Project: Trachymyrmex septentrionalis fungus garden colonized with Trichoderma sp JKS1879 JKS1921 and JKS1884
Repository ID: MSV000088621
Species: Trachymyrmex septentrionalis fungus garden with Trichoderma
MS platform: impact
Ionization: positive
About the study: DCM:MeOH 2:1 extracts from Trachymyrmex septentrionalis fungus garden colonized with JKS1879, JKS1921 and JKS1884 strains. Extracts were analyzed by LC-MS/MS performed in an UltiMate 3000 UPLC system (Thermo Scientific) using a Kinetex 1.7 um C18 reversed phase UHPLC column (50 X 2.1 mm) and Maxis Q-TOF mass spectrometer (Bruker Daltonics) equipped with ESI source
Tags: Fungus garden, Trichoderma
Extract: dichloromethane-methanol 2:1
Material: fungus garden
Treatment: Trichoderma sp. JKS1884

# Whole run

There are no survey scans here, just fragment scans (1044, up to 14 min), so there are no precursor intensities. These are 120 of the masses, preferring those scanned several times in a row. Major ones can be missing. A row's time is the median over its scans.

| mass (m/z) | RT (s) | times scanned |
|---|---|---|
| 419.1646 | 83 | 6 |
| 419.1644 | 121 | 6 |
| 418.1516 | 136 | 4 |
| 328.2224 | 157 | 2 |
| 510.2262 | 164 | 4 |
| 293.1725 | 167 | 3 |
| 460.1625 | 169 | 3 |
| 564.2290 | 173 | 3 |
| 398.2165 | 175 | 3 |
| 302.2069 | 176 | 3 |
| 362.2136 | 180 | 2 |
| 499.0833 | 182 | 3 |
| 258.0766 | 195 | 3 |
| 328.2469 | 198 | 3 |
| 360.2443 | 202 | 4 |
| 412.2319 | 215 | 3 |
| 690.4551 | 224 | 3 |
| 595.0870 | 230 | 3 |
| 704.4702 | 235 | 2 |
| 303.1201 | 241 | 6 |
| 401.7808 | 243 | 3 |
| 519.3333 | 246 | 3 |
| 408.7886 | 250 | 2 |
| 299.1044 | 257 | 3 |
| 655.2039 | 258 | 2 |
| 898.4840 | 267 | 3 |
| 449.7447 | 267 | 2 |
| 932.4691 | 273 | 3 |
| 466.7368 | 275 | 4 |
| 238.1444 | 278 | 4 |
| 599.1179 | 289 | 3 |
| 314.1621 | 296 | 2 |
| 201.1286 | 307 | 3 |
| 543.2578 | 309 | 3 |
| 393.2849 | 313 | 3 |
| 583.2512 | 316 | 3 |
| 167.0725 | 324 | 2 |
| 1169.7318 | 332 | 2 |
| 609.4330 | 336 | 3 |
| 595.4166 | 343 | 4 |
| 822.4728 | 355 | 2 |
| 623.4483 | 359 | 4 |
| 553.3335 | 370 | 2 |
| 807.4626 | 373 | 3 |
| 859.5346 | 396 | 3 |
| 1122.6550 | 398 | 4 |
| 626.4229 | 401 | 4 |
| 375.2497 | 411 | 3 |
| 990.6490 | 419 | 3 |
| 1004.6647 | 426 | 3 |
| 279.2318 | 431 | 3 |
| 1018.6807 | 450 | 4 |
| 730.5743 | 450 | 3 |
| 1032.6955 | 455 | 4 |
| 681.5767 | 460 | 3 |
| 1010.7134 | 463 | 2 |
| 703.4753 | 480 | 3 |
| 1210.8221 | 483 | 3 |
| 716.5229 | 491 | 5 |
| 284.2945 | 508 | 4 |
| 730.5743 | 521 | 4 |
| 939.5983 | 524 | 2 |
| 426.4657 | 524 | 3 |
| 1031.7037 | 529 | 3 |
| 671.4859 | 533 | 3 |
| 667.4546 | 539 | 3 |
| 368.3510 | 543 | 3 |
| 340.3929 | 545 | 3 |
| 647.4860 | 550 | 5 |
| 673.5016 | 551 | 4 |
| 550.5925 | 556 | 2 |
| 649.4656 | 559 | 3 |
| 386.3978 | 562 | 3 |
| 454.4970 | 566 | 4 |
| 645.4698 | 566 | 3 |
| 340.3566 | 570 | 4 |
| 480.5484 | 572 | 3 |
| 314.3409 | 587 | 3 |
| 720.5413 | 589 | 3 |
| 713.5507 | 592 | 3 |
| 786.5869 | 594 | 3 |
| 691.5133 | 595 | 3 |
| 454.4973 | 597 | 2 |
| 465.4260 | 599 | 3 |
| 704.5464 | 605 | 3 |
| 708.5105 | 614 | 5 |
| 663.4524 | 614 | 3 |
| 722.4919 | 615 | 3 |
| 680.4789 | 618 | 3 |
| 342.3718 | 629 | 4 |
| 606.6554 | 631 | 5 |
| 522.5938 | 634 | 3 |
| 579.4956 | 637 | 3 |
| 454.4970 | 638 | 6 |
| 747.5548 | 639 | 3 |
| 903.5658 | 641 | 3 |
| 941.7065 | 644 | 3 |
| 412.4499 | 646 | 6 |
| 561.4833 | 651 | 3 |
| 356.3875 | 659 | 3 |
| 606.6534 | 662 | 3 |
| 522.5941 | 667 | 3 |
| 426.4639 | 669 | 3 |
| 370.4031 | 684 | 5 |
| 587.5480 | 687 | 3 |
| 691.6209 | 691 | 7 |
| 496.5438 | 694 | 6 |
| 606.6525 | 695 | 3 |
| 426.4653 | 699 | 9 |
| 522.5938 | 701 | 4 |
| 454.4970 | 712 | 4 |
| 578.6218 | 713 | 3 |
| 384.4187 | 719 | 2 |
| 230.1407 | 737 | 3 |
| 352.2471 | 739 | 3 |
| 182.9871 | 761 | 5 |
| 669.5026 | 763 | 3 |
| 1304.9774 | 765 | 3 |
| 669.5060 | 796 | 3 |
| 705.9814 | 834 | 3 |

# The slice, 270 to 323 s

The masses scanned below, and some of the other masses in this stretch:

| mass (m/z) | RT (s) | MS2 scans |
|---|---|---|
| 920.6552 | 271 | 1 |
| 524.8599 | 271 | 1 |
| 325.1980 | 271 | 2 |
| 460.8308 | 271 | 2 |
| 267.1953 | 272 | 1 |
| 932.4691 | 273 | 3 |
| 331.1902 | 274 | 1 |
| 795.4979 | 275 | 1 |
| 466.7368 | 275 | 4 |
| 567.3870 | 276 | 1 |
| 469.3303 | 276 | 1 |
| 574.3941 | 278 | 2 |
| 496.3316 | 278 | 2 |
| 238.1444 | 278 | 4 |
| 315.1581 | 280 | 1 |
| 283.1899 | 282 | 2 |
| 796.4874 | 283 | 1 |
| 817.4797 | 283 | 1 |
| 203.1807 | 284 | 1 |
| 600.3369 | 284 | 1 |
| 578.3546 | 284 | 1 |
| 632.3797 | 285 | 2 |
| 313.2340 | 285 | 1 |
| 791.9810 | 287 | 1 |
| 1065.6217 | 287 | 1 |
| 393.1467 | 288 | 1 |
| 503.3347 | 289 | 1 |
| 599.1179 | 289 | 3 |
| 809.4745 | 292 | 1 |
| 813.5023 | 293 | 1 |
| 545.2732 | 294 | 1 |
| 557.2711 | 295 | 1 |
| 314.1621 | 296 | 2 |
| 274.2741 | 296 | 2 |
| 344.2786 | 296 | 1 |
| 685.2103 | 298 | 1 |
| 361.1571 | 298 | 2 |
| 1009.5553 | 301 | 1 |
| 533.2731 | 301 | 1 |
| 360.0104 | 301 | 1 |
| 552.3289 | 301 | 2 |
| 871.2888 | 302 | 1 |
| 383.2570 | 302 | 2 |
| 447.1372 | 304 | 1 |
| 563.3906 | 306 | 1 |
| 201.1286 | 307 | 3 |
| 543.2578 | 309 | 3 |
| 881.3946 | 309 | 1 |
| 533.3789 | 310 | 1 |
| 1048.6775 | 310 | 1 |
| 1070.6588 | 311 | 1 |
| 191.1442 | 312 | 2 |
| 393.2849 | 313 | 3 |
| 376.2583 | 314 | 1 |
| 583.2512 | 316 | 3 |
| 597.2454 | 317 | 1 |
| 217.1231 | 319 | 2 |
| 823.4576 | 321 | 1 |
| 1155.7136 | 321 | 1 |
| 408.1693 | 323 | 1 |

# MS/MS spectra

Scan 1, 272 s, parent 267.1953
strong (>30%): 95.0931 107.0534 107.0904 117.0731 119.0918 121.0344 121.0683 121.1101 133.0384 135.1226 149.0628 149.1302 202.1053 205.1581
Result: Composition C16H27O3+; not identified further. A better scan would help confirm this. Much of the strong signal is not assigned to this ion.

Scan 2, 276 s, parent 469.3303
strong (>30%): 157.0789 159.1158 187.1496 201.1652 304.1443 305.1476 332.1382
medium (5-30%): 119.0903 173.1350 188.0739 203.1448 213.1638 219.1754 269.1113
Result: Likely formula C30H44O4 ([M+H]+, ion C30H45O4+). Much of the strong signal is not assigned to this ion.

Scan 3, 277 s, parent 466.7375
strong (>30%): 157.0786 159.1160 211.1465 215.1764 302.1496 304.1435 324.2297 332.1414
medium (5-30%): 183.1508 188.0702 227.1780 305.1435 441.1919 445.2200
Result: Formula: undetermined. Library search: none.

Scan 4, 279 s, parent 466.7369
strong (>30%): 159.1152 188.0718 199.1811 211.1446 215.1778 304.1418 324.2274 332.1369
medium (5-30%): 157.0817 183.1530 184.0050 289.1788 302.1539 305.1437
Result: Tentative composition C12H2BrCl6O2+. Much of the strong signal is not assigned to this ion.

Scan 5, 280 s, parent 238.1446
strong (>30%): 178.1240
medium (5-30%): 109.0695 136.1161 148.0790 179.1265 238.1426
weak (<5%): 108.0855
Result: Likely formula C13H19NO3 ([M+H]+, ion C13H20NO3+). A better scan would help confirm this. Estimated probability 0.78.
Fragment ions:
m/z 238.1426 C13H20NO3+ precursor
m/z 178.1240 C11H16NO+

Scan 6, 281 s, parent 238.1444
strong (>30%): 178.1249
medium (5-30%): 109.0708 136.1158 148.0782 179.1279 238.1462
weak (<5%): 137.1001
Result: Likely formula C13H19NO3 ([M+H]+, ion C13H20NO3+). A better scan would help confirm this. Estimated probability 0.80.
Fragment ions:
m/z 238.1462 C13H20NO3+ precursor
m/z 178.1249 C11H16NO+

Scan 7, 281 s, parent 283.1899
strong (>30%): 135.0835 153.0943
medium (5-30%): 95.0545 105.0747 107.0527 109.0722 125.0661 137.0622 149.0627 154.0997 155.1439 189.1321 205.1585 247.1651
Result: Composition C16H27O4+; not identified further. Much of the strong signal is not assigned to this ion.

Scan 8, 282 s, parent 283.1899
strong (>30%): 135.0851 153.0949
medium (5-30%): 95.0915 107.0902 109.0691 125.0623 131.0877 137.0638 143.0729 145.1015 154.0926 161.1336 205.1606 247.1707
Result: Composition C16H27O4+; not identified further. Much of the strong signal is not assigned to this ion.

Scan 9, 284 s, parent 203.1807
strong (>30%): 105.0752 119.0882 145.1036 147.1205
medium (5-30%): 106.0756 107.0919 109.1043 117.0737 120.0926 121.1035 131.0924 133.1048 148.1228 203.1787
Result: Tentative composition C15H23+. A better scan would help confirm this. Much of the strong signal is not assigned to this ion.

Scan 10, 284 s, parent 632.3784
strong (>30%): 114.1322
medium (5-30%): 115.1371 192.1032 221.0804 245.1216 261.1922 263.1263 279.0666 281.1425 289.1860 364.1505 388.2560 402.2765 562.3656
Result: Likely formula C36H49N5O5 ([M+H]+, ion C36H50N5O5+). Much of the strong signal is not assigned to this ion.

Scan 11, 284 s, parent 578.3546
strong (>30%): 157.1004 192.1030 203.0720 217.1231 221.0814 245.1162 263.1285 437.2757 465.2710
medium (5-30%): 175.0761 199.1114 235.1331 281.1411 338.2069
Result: Tentatively destruxin A, C=CCC1OC(=O)CCNC(=O)C(C)N(C)C(=O)C(C(C)C)N(C)C(=O)C(C(C)CC)NC(=O)C2CCCN2C1=O or a related isomer (C29H47N5O7, [M+H]+). Estimated probability 0.60.
Fragment ions:
m/z 465.2710 C23H37N4O6+
m/z 437.2757 C22H37N4O5+
m/z 245.1162 C10H17N2O5+
m/z 235.1331 C14H19O3+
m/z 221.0814 C12H13O4+
m/z 217.1231 C14H17O2+
m/z 203.0720 C12H11O3+
m/z 192.1030 C11H14NO2+
m/z 175.0761 C11H11O2+

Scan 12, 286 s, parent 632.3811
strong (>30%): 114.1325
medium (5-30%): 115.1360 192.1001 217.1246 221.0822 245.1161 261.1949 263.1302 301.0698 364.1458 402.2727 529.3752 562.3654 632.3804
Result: Likely formula C36H49N5O5 ([M+H]+, ion C36H50N5O5+). Much of the strong signal is not assigned to this ion.

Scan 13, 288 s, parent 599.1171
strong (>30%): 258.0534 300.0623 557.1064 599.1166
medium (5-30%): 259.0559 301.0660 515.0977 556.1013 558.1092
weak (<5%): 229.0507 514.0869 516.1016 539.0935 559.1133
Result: Tentative composition C32H23O12+. Estimated probability 0.82.
Fragment ions:
m/z 599.1166 C32H23O12+ precursor
m/z 556.1013 C30H20O11+•
m/z 515.0977 C28H19O10+
m/z 300.0623 C16H12O6+•
m/z 258.0534 C14H10O5+•
m/z 229.0507 C13H9O4+

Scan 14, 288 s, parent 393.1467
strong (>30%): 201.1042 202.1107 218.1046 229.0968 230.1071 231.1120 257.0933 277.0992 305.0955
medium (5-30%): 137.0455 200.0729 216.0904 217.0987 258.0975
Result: Candidate ion formulas, none certain: C19H25N2O5S+ 0.48. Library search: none.

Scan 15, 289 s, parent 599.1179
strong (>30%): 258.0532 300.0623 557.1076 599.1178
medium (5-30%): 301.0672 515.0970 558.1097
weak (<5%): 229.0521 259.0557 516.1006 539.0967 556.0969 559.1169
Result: Tentative composition C32H23O12+. Estimated probability 0.82. Class: Naphthopyrans.
Fragment ions:
m/z 599.1178 C32H23O12+ precursor
m/z 557.1076 C30H21O11+
m/z 539.0967 C30H19O10+
m/z 515.0970 C28H19O10+
m/z 300.0623 C16H12O6+•
m/z 258.0532 C14H10O5+•
m/z 229.0521 C13H9O4+

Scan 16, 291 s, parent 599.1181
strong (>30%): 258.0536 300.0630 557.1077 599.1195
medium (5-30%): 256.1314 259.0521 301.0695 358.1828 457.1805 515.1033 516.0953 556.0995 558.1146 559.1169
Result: Tentative composition C32H23O12+. Estimated probability 0.82.
Fragment ions:
m/z 599.1195 C32H23O12+ precursor
m/z 558.1146 C30H22O11+•
m/z 557.1077 C30H21O11+
m/z 556.0995 C30H20O11+•
m/z 515.1033 C28H19O10+
m/z 300.0630 C16H12O6+•
m/z 258.0536 C14H10O5+•

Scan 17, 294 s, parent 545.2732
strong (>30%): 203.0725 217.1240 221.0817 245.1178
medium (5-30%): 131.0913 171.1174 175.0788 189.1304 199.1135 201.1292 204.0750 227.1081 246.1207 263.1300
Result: Composition C30H41O9+; not identified further. Estimated probability 0.97.
Fragment ions:
m/z 263.1300 C15H19O4+
m/z 245.1178 C15H17O3+
m/z 227.1081 C15H15O2+
m/z 221.0817 C12H13O4+
m/z 217.1240 C14H17O2+
m/z 203.0725 C12H11O3+
m/z 201.1292 C14H17O+
m/z 199.1135 C14H15O+
m/z 171.1174 C13H15+

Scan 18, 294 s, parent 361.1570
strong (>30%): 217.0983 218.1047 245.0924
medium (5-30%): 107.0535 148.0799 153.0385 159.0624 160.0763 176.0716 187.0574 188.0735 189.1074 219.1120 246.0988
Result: [M+H]+ of C19H24N2O3S. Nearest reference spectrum Fusaperazine E, C1(=Cc2ccc(OCC=C(C)C)cc2)C(=O)N(C)C(SC)C(=O)N1C; the fit is partial, so an isomer is as likely.
Fragment ions:
m/z 245.0924 C13H13N2O3+
m/z 218.1047 C12H14N2O2+•
m/z 217.0983 C12H13N2O2+
m/z 189.1074 C8H17N2OS+
m/z 188.0735 C8H14NO2S+
m/z 187.0574 C12H11S+
m/z 176.0716 C10H10NO2+
m/z 160.0763 C10H10NO+
m/z 153.0385 C8H9OS+
m/z 148.0799 C6H14NOS+
m/z 107.0535 C4H11OS+

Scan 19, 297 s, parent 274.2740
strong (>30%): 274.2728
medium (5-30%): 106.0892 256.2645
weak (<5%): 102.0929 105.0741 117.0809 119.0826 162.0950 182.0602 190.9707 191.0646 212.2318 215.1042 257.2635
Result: Neutral losses: H2O to 256.2645. Fragments with one fitting formula: 102.0929 C5H12NO+. Formula: undetermined. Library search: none.

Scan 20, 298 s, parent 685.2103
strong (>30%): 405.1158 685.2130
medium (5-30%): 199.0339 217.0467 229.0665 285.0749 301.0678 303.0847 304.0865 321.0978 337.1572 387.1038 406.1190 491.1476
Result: Likely formula C32H38O15 ([M+Na]+, ion C32H38NaO15+). Estimated probability 0.96.
Candidates for C32H38O15 [M+Na]+, with the chance of each:
13% CC1Cc2cc(O)cc(O)c2C(=O)OC(C)CC(=O)OC(C)Cc2cc(O)cc(O)c2C(=O)OC(C)CC(=O)OC(CO)CC(=O)O1
10% CC1Cc2cc(O)cc(O)c2C(=O)OC(C)CC(=O)OCC(O)CC(=O)OC(C)Cc2cc(O)cc(O)c2C(=O)OC(C)CC(=O)O1
77% something else
Fragment ions:
m/z 685.2130 C32H38NaO15+ precursor
m/z 405.1158 C18H22NaO9+
m/z 337.1572 C23H22NaO+
m/z 303.0847 C14H16NaO6+
m/z 285.0749 C14H14NaO5+
m/z 229.0665 C17H9O+
m/z 217.0467 C10H10NaO4+

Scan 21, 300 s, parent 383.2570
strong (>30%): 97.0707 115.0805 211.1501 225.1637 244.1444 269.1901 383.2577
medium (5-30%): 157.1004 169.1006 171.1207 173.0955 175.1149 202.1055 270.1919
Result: Tentative composition C25H35O3+. A better scan would help confirm this.

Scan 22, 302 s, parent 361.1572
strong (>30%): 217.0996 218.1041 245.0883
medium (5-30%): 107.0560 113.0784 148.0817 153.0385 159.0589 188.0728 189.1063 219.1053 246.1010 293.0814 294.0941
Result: [M+H]+ of C19H24N2O3S; probably Fusaperazine E, CSC1C(=O)N(C)C(=Cc2ccc(OCC=C(C)C)cc2)C(=O)N1C or a near isomer. Estimated probability 0.87.
Candidates for C19H24N2O3S [M+H]+, with the chance of each:
39% Fusaperazine E, CSC1C(=O)N(C)C(=Cc2ccc(OCC=C(C)C)cc2)C(=O)N1C
61% something else
Fragment ions:
m/z 294.0941 C18H16NOS+
m/z 246.1010 C13H14N2O3+•
m/z 245.0883 C14H15NOS+•
m/z 217.0996 C12H13N2O2+
m/z 189.1063 C8H17N2OS+
m/z 188.0728 C11H10NO2+
m/z 159.0589 C6H11N2OS+
m/z 153.0385 C8H9OS+

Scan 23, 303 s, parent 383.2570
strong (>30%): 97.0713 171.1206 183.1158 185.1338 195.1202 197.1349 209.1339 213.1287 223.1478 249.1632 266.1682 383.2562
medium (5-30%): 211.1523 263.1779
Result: Formula: undetermined. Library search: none.

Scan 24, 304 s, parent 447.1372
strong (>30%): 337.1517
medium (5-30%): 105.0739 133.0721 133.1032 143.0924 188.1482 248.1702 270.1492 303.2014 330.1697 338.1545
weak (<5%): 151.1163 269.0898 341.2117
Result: Fragments with one fitting formula: 143.0924 C5H11N4O+, 133.1032 C10H13+. Formula: undetermined. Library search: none.

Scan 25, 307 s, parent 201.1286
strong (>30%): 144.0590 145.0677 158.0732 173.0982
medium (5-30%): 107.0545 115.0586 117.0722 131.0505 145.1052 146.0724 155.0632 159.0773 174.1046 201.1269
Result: Tentative composition C14H17O+. The call may need more than this one scan. Estimated probability 0.57.
Fragment ions:
m/z 201.1269 C14H17O+ precursor
m/z 174.1046 C12H14O+•
m/z 173.0982 C12H13O+
m/z 158.0732 C11H10O+•
m/z 144.0590 C10H8O+•
m/z 131.0505 C9H7O+

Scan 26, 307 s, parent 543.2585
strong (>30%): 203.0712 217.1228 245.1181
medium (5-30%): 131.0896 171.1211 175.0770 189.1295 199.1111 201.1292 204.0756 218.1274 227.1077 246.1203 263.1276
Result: Tentative composition C30H39O9+. Estimated probability 0.70.
Candidates for C30H40O10 [M+H-H2O]+, with the chance of each:
6% aspergilloid A, CC(C)C1CCC2=C(C(=O)OC2)C1C=C(CO)C(=O)OCC1(O)CCC(C(C)C)C2C=C(C(=O)O)COC(=O)C21
4% CC(C)C1CCC(O)(COC(=O)C2=CC3C(C(C)C)CCC4(CO4)C3C(=O)OC2)C2C(=O)OCC(C(=O)O)=CC12
90% something else
Fragment ions:
m/z 263.1276 C15H19O4+
m/z 245.1181 C15H17O3+
m/z 227.1077 C15H15O2+
m/z 217.1228 C14H17O2+
m/z 203.0712 C12H11O3+
m/z 201.1292 C14H17O+
m/z 189.1295 C13H17O+
m/z 175.0770 C11H11O2+

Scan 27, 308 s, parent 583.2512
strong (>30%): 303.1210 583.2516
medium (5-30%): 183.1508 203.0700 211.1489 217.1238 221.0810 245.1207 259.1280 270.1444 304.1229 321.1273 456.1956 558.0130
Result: Tentative composition C30H40NaO10+. Estimated probability 0.83.
Fragment ions:
m/z 583.2516 C30H40NaO10+ precursor
m/z 303.1210 C15H20NaO5+
m/z 217.1238 C14H17O2+
m/z 211.1489 C16H19+

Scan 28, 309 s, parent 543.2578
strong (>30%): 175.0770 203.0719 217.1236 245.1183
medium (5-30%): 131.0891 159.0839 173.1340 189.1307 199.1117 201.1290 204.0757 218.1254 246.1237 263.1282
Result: Tentative composition C30H39O9+. Estimated probability 0.70.
Candidates for C30H40O10 [M+H-H2O]+, with the chance of each:
6% aspergilloid A, CC(C)C1CCC2=C(C(=O)OC2)C1C=C(CO)C(=O)OCC1(O)CCC(C(C)C)C2C=C(C(=O)O)COC(=O)C21
4% CC(C)C1CCC(O)(COC(=O)C2=CC3C(C(C)C)CCC4(CO4)C3C(=O)OC2)C2C(=O)OCC(C(=O)O)=CC12
90% something else
Fragment ions:
m/z 263.1282 C15H19O4+
m/z 245.1183 C15H17O3+
m/z 217.1236 C14H17O2+
m/z 203.0719 C12H11O3+
m/z 201.1290 C14H17O+
m/z 199.1117 C14H15O+
m/z 175.0770 C11H11O2+
m/z 173.1340 C13H17+

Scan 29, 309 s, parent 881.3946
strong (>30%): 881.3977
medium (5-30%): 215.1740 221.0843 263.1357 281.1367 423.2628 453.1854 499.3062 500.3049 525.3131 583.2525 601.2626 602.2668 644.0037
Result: Tentative composition C45H62NaO16+. This ion alone may not settle the call. Estimated probability 0.67.
Fragment ions:
m/z 881.3977 C45H62NaO16+ precursor
m/z 601.2626 C30H42NaO11+
m/z 500.3049 C35H41NaO+•
m/z 423.2628 C20H39O9+
m/z 281.1367 C13H22NaO5+

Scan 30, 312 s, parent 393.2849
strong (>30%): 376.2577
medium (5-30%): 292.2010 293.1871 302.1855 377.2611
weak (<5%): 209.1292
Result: Tentative composition C21H37N4O3+. This ion alone may not settle the call.

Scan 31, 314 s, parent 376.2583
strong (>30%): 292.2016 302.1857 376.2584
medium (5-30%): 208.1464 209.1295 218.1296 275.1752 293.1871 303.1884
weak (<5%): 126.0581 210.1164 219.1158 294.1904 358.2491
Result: Likely CC(C)(C)C(=O)Nc1cc(NC(=O)C(C)(C)C)cc(NC(=O)C(C)(C)C)c1 (C21H33N3O3, [M+H]+). Estimated probability 0.71. Class: Benzene and substituted derivatives.
Candidates for C21H33N3O3 [M+H]+, with the chance of each:
71% CC(C)(C)C(=O)Nc1cc(NC(=O)C(C)(C)C)cc(NC(=O)C(C)(C)C)c1
29% something else
Fragment ions:
m/z 376.2584 C21H34N3O3+ precursor
m/z 358.2491 C21H32N3O2+
m/z 302.1857 C17H24N3O2+
m/z 293.1871 C16H25N2O3+
m/z 292.2016 C16H26N3O2+ (piece *Nc1cc(NC(=O)C(C)(C)C)cc(NC(=O)C(C)(C)C)c1)
m/z 275.1752 C16H23N2O2+ (piece *c1cc(NC(=O)C(C)(C)C)cc(NC(=O)C(C)(C)C)c1)
m/z 219.1158 C12H15N2O2+
m/z 218.1296 C12H16N3O+
m/z 209.1295 C11H17N2O2+
m/z 208.1464 C11H18N3O+

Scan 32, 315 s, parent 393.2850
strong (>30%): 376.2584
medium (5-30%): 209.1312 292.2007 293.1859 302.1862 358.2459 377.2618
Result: Comes out with scan 31, and together they fit one molecule, C21H33N3O3, as [M+H]+ there and [M+NH4]+ here. The ion is then C21H37N4O3+.

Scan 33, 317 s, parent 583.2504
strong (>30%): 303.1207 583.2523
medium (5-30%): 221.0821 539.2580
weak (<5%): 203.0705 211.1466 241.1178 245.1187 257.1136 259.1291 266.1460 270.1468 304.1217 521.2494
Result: Composition C30H40NaO10+; not identified further. Estimated probability 0.99.
Fragment ions:
m/z 583.2523 C30H40NaO10+ precursor
m/z 245.1187 C15H17O3+
m/z 221.0821 C12H13O4+

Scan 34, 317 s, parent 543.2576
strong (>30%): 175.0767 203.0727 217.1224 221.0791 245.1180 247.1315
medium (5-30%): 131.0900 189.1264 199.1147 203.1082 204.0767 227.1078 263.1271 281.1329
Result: Tentative composition C30H39O9+. Estimated probability 0.70.
Candidates for C30H40O10 [M+H-H2O]+, with the chance of each:
6% aspergilloid A, CC(C)C1CCC2=C(C(=O)OC2)C1C=C(CO)C(=O)OCC1(O)CCC(C(C)C)C2C=C(C(=O)O)COC(=O)C21
4% CC(C)C1CCC(O)(COC(=O)C2=CC3C(C(C)C)CCC4(CO4)C3C(=O)OC2)C2C(=O)OCC(C(=O)O)=CC12
90% something else
Fragment ions:
m/z 281.1329 C22H17+
m/z 245.1180 C15H17O3+
m/z 227.1078 C15H15O2+
m/z 217.1224 C14H17O2+
m/z 203.1082 C13H15O2+
m/z 203.0727 C12H11O3+
m/z 175.0767 C11H11O2+

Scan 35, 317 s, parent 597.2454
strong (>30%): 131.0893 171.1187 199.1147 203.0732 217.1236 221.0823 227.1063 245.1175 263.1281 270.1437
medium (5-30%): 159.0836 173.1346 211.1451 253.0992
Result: Tentative composition C30H42ClO10+. Estimated probability 0.61.
Candidates for C30H41ClO10 [M+H]+, with the chance of each:
17% Rhinomilisin A, CC(C)C1CCC(O)(CCl)C2C(=O)OCC(C(=O)OCC3(O)CCC(C(C)C)C4C=C(C(=O)O)COC(=O)C43)=CC12
83% something else
Fragment ions:
m/z 270.1437 C21H18+•
m/z 263.1281 C15H19O4+
m/z 253.0992 C14H18ClO2+
m/z 245.1175 C15H17O3+
m/z 221.0823 C12H13O4+
m/z 217.1236 C14H17O2+
m/z 173.1346 C13H17+
m/z 171.1187 C13H15+

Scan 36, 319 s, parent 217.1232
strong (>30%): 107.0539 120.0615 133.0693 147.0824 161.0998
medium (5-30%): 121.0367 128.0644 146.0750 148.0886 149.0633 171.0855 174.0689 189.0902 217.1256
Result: Tentative composition C14H17O2+. A better scan would help confirm this. Much of the strong signal is not assigned to this ion.

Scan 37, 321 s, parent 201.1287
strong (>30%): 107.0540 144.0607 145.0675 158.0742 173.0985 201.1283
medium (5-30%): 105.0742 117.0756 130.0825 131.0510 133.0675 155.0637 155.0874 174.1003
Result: Tentative composition C14H17O+. Possibly formed in the source. Much of the strong signal is not assigned to this ion.

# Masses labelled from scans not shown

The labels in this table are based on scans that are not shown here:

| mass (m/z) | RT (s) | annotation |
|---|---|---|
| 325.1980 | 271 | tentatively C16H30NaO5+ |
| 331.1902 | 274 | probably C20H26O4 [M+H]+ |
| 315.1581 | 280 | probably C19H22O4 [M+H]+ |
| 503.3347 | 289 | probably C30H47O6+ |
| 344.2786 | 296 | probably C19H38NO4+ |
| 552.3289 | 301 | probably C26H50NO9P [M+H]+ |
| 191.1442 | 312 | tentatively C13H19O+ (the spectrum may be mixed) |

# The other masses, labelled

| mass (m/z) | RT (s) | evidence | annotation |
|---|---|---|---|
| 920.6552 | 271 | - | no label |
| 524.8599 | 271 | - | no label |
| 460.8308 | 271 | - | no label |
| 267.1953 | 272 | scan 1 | probably C16H27O3+ (the spectrum may be mixed) |
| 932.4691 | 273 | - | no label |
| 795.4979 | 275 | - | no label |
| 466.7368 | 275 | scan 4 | tentatively C12H2BrCl6O2+ (the spectrum may be mixed) |
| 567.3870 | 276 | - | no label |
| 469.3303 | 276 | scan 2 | probably C30H44O4 [M+H]+ (the spectrum may be mixed) |
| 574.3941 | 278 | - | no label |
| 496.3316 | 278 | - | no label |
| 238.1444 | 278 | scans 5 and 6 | probably C13H19NO3 [M+H]+ |
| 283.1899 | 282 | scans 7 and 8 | probably C16H27O4+ (the spectrum may be mixed) |
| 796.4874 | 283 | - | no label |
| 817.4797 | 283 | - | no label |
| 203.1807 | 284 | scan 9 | tentatively C15H23+ (the spectrum may be mixed) |
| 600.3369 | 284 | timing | probably [M+Na]+ of the molecule that gives 578.3546 (tentatively destruxin A or an isomer) |
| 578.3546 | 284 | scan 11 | tentatively destruxin A or an isomer, C29H47N5O7 [M+H]+ |
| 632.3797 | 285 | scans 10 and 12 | probably C36H49N5O5 [M+H]+ (the spectrum may be mixed) |
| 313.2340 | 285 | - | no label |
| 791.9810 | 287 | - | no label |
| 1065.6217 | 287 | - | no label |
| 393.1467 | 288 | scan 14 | no label |
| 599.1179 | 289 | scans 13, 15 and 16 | tentatively C32H23O12+ |
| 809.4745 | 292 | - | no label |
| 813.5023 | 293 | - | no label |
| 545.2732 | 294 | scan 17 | C30H41O9+ |
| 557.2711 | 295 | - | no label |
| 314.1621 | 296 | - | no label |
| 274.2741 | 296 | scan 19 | no label |
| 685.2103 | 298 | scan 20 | probably C32H38O15 [M+Na]+ |
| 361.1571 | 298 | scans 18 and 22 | likely Fusaperazine E or an isomer, C19H24N2O3S [M+H]+ |
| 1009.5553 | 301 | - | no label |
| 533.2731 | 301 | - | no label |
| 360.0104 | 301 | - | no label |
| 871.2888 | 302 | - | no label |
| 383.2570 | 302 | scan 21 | tentatively C25H35O3+ |
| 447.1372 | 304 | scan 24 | no label |
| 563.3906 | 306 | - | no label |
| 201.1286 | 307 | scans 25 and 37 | tentatively C14H17O+ |
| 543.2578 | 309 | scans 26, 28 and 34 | tentatively C30H39O9+ |
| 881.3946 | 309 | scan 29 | tentatively C45H62NaO16+ |
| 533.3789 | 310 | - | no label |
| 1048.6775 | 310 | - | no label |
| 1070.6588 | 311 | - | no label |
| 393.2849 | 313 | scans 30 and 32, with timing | probably [M+NH4]+ of the molecule that gives 376.2583 (C21H33N3O3), usually a lab contaminant |
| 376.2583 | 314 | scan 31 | likely CC(C)(C)C(=O)Nc1cc(NC(=O)C(C)(C)C)cc(NC(=O)C(C)(C)C)c1, C21H33N3O3 [M+H]+, usually a lab contaminant |
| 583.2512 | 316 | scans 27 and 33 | tentatively C30H40NaO10+ |
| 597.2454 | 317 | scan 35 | tentatively C30H42ClO10+ |
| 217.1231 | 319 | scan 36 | tentatively C14H17O2+ (the spectrum may be mixed) |
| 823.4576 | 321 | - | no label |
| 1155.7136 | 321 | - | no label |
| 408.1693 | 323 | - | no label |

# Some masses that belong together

- At 284 s, 2 masses probably come from one molecule, tentatively destruxin A or an isomer (C29H47N5O7): 578.3546 [M+H]+ and 600.3369 [M+Na]+.
- At 314 s, 2 masses probably come from one molecule, likely CC(C)(C)C(=O)Nc1cc(NC(=O)C(C)(C)C)cc(NC(=O)C(C)(C)C)c1 (C21H33N3O3), usually a lab contaminant: 376.2583 [M+H]+ and 393.2849 [M+NH4]+.